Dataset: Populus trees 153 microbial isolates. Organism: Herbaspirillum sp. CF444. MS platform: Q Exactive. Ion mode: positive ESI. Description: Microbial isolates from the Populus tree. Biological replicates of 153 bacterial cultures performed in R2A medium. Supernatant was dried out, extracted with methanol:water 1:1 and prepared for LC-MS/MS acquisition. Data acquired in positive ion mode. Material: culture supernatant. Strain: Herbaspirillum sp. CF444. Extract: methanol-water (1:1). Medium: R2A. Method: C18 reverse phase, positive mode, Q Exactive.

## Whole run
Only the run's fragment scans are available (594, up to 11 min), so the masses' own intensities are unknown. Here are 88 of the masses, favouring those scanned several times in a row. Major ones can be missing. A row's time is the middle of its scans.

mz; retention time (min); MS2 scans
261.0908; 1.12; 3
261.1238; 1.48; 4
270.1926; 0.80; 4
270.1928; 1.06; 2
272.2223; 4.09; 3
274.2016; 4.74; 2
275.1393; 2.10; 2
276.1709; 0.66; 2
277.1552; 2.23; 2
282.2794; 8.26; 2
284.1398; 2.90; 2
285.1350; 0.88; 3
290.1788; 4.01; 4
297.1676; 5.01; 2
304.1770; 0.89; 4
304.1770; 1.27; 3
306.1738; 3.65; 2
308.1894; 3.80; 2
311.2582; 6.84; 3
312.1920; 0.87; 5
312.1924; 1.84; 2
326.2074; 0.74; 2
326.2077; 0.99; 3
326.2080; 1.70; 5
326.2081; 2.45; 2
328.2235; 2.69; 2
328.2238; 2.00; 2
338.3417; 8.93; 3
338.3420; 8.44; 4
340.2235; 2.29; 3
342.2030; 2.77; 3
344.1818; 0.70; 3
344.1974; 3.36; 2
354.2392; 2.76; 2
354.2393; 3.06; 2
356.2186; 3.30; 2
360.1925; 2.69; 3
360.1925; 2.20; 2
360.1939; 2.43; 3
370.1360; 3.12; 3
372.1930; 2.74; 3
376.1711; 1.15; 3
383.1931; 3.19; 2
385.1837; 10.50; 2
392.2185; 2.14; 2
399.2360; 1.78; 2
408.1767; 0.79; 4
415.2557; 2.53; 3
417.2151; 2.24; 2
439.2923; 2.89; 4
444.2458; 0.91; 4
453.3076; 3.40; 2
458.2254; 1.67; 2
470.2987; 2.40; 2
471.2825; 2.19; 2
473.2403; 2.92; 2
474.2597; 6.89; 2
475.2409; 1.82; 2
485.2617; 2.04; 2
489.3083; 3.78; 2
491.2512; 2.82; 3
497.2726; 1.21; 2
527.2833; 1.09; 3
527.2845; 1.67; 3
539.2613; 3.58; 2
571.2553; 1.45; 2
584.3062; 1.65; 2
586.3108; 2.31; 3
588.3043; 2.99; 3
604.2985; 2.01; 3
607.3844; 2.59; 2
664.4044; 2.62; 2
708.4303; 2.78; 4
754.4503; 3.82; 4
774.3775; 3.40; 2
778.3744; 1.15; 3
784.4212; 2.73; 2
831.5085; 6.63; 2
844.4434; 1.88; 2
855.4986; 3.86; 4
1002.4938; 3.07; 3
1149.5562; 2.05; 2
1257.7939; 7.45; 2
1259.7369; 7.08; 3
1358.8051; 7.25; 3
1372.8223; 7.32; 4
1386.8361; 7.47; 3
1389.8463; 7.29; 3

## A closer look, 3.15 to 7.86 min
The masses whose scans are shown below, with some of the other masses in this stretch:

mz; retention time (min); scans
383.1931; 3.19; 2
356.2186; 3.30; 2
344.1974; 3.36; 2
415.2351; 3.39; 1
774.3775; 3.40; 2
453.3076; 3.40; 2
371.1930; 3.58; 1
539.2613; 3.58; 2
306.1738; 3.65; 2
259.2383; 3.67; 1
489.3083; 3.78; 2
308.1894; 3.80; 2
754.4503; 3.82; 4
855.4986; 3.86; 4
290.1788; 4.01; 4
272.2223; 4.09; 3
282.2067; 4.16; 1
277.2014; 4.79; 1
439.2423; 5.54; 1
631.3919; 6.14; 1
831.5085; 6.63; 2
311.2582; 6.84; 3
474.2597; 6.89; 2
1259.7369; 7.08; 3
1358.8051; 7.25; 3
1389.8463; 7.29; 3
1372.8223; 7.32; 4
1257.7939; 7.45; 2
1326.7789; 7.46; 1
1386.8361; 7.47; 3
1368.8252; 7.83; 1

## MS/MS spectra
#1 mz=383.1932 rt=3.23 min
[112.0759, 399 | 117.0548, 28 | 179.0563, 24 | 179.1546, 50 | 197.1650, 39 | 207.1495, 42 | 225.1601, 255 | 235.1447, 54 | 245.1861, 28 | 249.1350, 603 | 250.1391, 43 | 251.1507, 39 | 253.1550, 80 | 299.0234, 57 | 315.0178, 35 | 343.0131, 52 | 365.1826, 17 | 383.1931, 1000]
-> Ion formula probably C17H27N4O6+.
Peak assignments:
m/z 112.0759 C6H10NO+
m/z 117.0548 C5H9O3+
m/z 179.0563 C7H7N4O2+
m/z 179.1546 C11H19N2+
m/z 197.1650 C11H21N2O+
m/z 207.1495 C12H19N2O+
m/z 225.1601 C12H21N2O2+
m/z 235.1447 C13H19N2O2+
m/z 249.1350 C12H17N4O2+
m/z 251.1507 C12H19N4O2+
m/z 253.1550 C13H21N2O3+
m/z 383.1931 precursor

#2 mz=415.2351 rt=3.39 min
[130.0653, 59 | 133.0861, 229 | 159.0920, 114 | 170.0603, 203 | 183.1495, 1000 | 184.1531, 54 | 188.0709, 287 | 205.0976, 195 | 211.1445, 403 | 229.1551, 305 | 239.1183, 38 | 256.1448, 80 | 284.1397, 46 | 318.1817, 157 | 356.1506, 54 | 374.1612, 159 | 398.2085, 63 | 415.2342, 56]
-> Ion C22H31N4O4+, likely [M+H]+ of C22H30N4O4; structure open.
Peak assignments:
m/z 130.0653 C9H8N+
m/z 159.0920 C10H11N2+
m/z 170.0603 C11H8NO+
m/z 183.1495 C10H19N2O+
m/z 188.0709 C11H10NO2+
m/z 205.0976 C11H13N2O2+
m/z 211.1445 C11H19N2O2+
m/z 229.1551 C11H21N2O3+
m/z 256.1448 C15H18N3O+
m/z 284.1397 C16H18N3O2+
m/z 318.1817 C17H24N3O3+ loss of C5H7NO
m/z 398.2085 C22H28N3O4+ loss of NH3
m/z 415.2342 precursor

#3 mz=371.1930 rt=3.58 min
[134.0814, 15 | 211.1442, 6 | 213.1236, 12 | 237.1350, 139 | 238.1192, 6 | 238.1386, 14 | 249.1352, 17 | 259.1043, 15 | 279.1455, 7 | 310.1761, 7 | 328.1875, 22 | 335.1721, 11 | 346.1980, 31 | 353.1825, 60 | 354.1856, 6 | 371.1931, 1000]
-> Ion C16H27N4O6+, likely [M+H]+ of C16H26N4O6; structure open.
Peak assignments:
m/z 134.0814 C5H12NO3+
m/z 211.1442 C11H19N2O2+
m/z 213.1236 C10H17N2O3+
m/z 237.1350 C11H17N4O2+
m/z 238.1192 C11H16N3O3+
m/z 249.1352 C12H17N4O2+
m/z 259.1043 C9H15N4O5+
m/z 279.1455 C13H19N4O3+ loss of C3H8O3
m/z 310.1761 C15H24N3O4+ loss of CH3NO2
m/z 328.1875 C15H26N3O5+ loss of HNCO
m/z 335.1721 C16H23N4O4+ loss of 2 H2O
m/z 353.1825 C16H25N4O5+ loss of H2O
m/z 371.1931 precursor

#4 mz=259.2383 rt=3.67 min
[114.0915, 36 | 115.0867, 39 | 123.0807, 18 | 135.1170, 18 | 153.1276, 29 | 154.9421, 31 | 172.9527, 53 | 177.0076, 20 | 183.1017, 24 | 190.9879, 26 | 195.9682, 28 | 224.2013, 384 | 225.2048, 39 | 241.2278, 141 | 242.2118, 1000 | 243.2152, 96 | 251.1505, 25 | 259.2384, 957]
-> Ion C14H31N2O2+, likely [M+H]+ of C14H30N2O2; structure open. Class: Fatty Acyls.
Peak assignments:
m/z 224.2013 C14H26NO+ loss of H2O + NH3
m/z 241.2278 C14H29N2O+ loss of H2O
m/z 242.2118 C14H28NO2+ loss of NH3
m/z 259.2384 precursor
Possible structures for C14H30N2O2 [M+H]+ (probability):
3-hydroxydecanoyl putrescine, CCCCCCCC(O)CC(=O)NCCCCN (in silico) 12%
something else 88%

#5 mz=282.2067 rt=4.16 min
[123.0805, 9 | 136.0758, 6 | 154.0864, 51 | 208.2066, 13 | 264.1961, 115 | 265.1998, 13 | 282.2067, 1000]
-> Ion formula C16H28NO3+; adduct and structure open.
Peak assignments:
m/z 123.0805 C8H11O+
m/z 136.0758 C8H10NO+
m/z 154.0864 C8H12NO2+
m/z 208.2066 C14H26N+ loss of C2H2O3
m/z 264.1961 C16H26NO2+ loss of H2O
m/z 282.2067 precursor

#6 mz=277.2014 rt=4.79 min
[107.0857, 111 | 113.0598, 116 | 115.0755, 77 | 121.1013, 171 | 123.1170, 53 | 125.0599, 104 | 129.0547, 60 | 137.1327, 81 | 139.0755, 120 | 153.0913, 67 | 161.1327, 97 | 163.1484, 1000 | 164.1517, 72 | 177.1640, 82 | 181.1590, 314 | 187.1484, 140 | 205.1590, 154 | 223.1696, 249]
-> Ion C14H29O5+, likely [M+H]+ of C14H28O5; structure open.
Peak assignments:
m/z 107.0857 C8H11+
m/z 113.0598 C6H9O2+
m/z 115.0755 C6H11O2+
m/z 121.1013 C9H13+
m/z 123.1170 C9H15+
m/z 125.0599 C7H9O2+
m/z 129.0547 C6H9O3+
m/z 137.1327 C10H17+
m/z 139.0755 C8H11O2+
m/z 161.1327 C12H17+
m/z 163.1484 C12H19+
m/z 177.1640 C13H21+
m/z 181.1590 C12H21O+
m/z 187.1484 C14H19+
m/z 205.1590 C14H21O+
m/z 223.1696 C14H23O2+ loss of 3 H2O

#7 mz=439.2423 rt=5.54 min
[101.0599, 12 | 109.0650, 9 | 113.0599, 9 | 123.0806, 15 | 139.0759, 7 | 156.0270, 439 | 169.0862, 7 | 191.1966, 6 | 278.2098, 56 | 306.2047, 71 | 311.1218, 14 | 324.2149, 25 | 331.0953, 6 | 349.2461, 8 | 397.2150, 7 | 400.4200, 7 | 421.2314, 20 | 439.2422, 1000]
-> Ion C20H36N2NaO7+, likely [M+Na]+ of C20H36N2O7; structure open. Class: Carboxylic acids and derivatives.
Peak assignments:
m/z 156.0270 C4H7NNaO4+
m/z 278.2098 C15H29NNaO2+
m/z 306.2047 C16H29NNaO3+
m/z 324.2149 C16H31NNaO4+
m/z 421.2314 C20H34N2NaO6+ loss of H2O
m/z 439.2422 precursor
Possible structures for C20H36N2O7 [M+Na]+ (probability):
CCCCCCCC(O)CC(=O)NC(CC(C)C)C(=O)NC(CC(=O)O)C(=O)O (in silico) 6%
CCCCCCCC(O)CC(=O)NC(C(=O)NC(CC(=O)O)C(=O)O)C(C)CC (in silico) 5%
something else 89%

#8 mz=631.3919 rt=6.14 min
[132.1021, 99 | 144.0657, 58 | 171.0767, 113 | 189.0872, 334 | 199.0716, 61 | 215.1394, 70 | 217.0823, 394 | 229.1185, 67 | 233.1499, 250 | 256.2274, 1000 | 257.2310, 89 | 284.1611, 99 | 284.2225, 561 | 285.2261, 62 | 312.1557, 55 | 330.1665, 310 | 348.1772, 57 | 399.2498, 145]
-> Ion C30H55N4O10+, likely [M+H]+ of C30H54N4O10; structure open.
Peak assignments:
m/z 132.1021 C6H14NO2+
m/z 144.0657 C6H10NO3+
m/z 171.0767 C7H11N2O3+
m/z 189.0872 C7H13N2O4+
m/z 199.0716 C8H11N2O4+
m/z 215.1394 C10H19N2O3+
m/z 217.0823 C8H13N2O5+
m/z 229.1185 C10H17N2O4+
m/z 233.1499 C10H21N2O4+
m/z 256.2274 C15H30NO2+
m/z 284.1611 C13H22N3O4+
m/z 284.2225 C16H30NO3+
m/z 312.1557 C14H22N3O5+
m/z 330.1665 C14H24N3O6+
m/z 348.1772 C14H26N3O7+
m/z 399.2498 C20H35N2O6+

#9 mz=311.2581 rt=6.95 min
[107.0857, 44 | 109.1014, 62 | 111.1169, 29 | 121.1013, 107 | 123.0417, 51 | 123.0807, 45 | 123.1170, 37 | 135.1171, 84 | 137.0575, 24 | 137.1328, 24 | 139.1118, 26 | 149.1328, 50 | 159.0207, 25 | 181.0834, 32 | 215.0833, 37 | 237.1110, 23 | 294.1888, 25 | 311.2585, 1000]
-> Ion formula C19H35O3+; adduct and structure open.
Peak assignments:
m/z 107.0857 C8H11+
m/z 109.1014 C8H13+
m/z 111.1169 C8H15+
m/z 121.1013 C9H13+
m/z 123.0807 C8H11O+
m/z 123.1170 C9H15+
m/z 135.1171 C10H15+
m/z 137.1328 C10H17+
m/z 139.1118 C9H15O+
m/z 149.1328 C11H17+
m/z 311.2585 precursor

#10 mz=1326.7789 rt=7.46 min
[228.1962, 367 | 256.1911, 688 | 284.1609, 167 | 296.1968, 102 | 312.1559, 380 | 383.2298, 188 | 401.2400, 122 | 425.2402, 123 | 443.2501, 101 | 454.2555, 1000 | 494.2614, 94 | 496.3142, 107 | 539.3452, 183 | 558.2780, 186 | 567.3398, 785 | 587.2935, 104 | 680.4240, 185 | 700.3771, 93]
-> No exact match. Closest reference: Arthrofactin, CCCCCCCC1CC(=O)NC(CC(C)C)C(=O)NC(CC(=O)O)C(=O)NC(C(C)O)C(=O)NC(CC(C)C)C(=O)NC(CC(C)C)C(=O)NC(CO)C(=O)NC(CC(C)C)C(=O)NC(CO)C(=O)NC(C(C)CC)C(=O)NC(C(C)CC)C(=O)NC(CC(=O)O)C(=O)O1 ([M+H]+ 1354.8080), shifted by -28.0313 (-C2H4). 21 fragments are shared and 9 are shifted. So [M+H]+ of C62H107N11O20. The scaffold is a hypothesis.
Peak assignments:
m/z 228.1962 C13H26NO2+
m/z 256.1911 C14H26NO3+
m/z 284.1609 C13H22N3O4+
m/z 296.1968 C15H26N3O3+

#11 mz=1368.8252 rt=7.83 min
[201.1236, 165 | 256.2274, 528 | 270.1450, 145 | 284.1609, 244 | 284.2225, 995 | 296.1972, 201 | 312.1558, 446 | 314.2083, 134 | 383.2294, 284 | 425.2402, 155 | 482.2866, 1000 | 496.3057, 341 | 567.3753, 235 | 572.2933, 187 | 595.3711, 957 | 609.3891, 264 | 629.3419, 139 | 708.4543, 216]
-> Level 4: C65H113N11O20 | [M+H]+.
Peak assignments:
m/z 201.1236 C9H17N2O3+
m/z 256.2274 C15H30NO2+
m/z 270.1450 C12H20N3O4+
m/z 284.1609 C13H22N3O4+
m/z 284.2225 C16H30NO3+
m/z 296.1972 C15H26N3O3+

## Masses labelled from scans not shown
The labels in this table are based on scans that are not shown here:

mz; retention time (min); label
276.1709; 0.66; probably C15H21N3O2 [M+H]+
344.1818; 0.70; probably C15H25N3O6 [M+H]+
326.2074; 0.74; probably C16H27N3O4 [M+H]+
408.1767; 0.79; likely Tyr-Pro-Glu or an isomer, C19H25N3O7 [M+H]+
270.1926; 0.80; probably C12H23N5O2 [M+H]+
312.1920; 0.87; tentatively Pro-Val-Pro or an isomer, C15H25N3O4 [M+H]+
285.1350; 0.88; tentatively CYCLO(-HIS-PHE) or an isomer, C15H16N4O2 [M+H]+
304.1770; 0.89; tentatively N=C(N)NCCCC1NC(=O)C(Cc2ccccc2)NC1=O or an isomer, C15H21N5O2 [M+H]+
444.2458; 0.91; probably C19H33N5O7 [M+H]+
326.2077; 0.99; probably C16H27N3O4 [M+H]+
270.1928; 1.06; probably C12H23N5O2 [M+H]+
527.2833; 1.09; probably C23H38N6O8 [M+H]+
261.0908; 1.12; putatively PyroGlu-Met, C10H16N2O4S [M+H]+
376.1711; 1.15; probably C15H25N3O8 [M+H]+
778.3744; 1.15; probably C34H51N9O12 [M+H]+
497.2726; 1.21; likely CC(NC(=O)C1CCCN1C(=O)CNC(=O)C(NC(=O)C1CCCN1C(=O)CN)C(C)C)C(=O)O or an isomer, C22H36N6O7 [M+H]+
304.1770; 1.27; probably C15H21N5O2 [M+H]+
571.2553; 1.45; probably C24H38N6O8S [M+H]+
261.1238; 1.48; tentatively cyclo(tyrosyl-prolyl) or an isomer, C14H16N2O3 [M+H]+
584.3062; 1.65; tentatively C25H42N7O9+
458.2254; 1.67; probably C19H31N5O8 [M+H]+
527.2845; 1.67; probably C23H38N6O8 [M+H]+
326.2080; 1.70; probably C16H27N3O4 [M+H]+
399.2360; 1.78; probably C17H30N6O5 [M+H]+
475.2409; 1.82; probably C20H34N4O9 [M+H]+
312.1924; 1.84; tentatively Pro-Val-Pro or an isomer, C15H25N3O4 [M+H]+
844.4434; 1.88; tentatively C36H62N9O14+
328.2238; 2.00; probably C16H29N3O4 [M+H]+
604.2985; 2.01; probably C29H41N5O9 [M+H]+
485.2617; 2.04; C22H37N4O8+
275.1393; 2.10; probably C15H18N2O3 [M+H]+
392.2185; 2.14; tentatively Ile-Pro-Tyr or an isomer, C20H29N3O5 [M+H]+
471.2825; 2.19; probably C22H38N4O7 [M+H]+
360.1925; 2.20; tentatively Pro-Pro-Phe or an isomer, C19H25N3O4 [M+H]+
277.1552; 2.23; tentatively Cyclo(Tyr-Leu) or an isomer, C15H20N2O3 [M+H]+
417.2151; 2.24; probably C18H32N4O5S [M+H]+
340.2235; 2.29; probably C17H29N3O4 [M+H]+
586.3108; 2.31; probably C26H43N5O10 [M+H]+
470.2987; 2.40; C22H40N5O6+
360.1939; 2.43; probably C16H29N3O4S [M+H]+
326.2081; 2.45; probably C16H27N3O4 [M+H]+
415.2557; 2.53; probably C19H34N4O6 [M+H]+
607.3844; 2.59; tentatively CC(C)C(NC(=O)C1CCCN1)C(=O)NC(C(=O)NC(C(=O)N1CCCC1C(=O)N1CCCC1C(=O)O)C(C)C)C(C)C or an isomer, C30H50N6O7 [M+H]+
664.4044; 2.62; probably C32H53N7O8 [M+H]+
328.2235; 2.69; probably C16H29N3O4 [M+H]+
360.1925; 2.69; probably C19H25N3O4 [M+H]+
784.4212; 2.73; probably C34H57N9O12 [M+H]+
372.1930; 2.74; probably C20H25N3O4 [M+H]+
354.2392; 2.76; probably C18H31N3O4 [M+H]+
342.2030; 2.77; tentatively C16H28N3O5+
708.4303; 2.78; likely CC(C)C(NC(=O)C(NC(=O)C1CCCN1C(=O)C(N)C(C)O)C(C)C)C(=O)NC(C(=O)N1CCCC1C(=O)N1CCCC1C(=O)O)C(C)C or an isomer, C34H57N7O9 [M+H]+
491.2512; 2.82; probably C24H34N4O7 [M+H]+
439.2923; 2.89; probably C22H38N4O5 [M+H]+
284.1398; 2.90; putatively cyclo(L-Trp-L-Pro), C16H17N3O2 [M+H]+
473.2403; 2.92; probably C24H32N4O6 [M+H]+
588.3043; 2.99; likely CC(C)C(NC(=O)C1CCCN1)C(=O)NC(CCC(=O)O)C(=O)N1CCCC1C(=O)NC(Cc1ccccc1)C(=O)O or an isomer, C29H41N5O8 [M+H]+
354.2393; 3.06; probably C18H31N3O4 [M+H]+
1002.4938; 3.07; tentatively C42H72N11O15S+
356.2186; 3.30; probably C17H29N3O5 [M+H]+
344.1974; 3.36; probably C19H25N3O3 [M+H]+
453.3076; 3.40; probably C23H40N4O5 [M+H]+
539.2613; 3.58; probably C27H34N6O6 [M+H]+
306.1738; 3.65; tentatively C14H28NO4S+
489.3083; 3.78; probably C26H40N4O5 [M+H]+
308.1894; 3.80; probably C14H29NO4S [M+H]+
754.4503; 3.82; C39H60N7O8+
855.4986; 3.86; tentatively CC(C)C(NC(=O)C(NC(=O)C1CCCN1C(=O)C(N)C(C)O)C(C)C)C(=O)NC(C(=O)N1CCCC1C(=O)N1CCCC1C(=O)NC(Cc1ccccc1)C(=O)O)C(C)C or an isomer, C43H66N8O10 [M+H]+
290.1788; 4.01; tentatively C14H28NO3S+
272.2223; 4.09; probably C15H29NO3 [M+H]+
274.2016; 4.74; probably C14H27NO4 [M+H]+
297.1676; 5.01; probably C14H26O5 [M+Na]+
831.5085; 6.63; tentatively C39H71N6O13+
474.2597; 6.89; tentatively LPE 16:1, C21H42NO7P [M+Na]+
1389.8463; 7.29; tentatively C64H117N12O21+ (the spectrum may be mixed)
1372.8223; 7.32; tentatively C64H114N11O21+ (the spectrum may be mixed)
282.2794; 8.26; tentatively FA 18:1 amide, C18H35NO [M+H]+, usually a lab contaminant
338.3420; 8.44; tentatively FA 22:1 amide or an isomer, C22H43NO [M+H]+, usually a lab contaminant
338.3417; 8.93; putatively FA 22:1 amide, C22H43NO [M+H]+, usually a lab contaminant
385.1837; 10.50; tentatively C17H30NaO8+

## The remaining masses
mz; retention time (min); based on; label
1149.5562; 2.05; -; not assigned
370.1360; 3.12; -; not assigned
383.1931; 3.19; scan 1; tentatively C17H27N4O6+
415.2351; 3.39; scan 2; probably C22H30N4O4 [M+H]+
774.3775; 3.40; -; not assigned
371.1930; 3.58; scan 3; probably C16H26N4O6 [M+H]+
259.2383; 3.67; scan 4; probably C14H30N2O2 [M+H]+
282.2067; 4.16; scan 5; C16H28NO3+
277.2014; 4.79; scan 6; probably C14H28O5 [M+H]+
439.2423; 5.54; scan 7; probably C20H36N2O7 [M+Na]+
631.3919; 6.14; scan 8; probably C30H54N4O10 [M+H]+
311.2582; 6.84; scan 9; C19H35O3+
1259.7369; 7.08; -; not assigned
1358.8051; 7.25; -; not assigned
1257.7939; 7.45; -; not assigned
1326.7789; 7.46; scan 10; probably C62H107N11O20 [M+H]+
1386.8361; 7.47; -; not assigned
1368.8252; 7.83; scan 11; probably C65H113N11O20 [M+H]+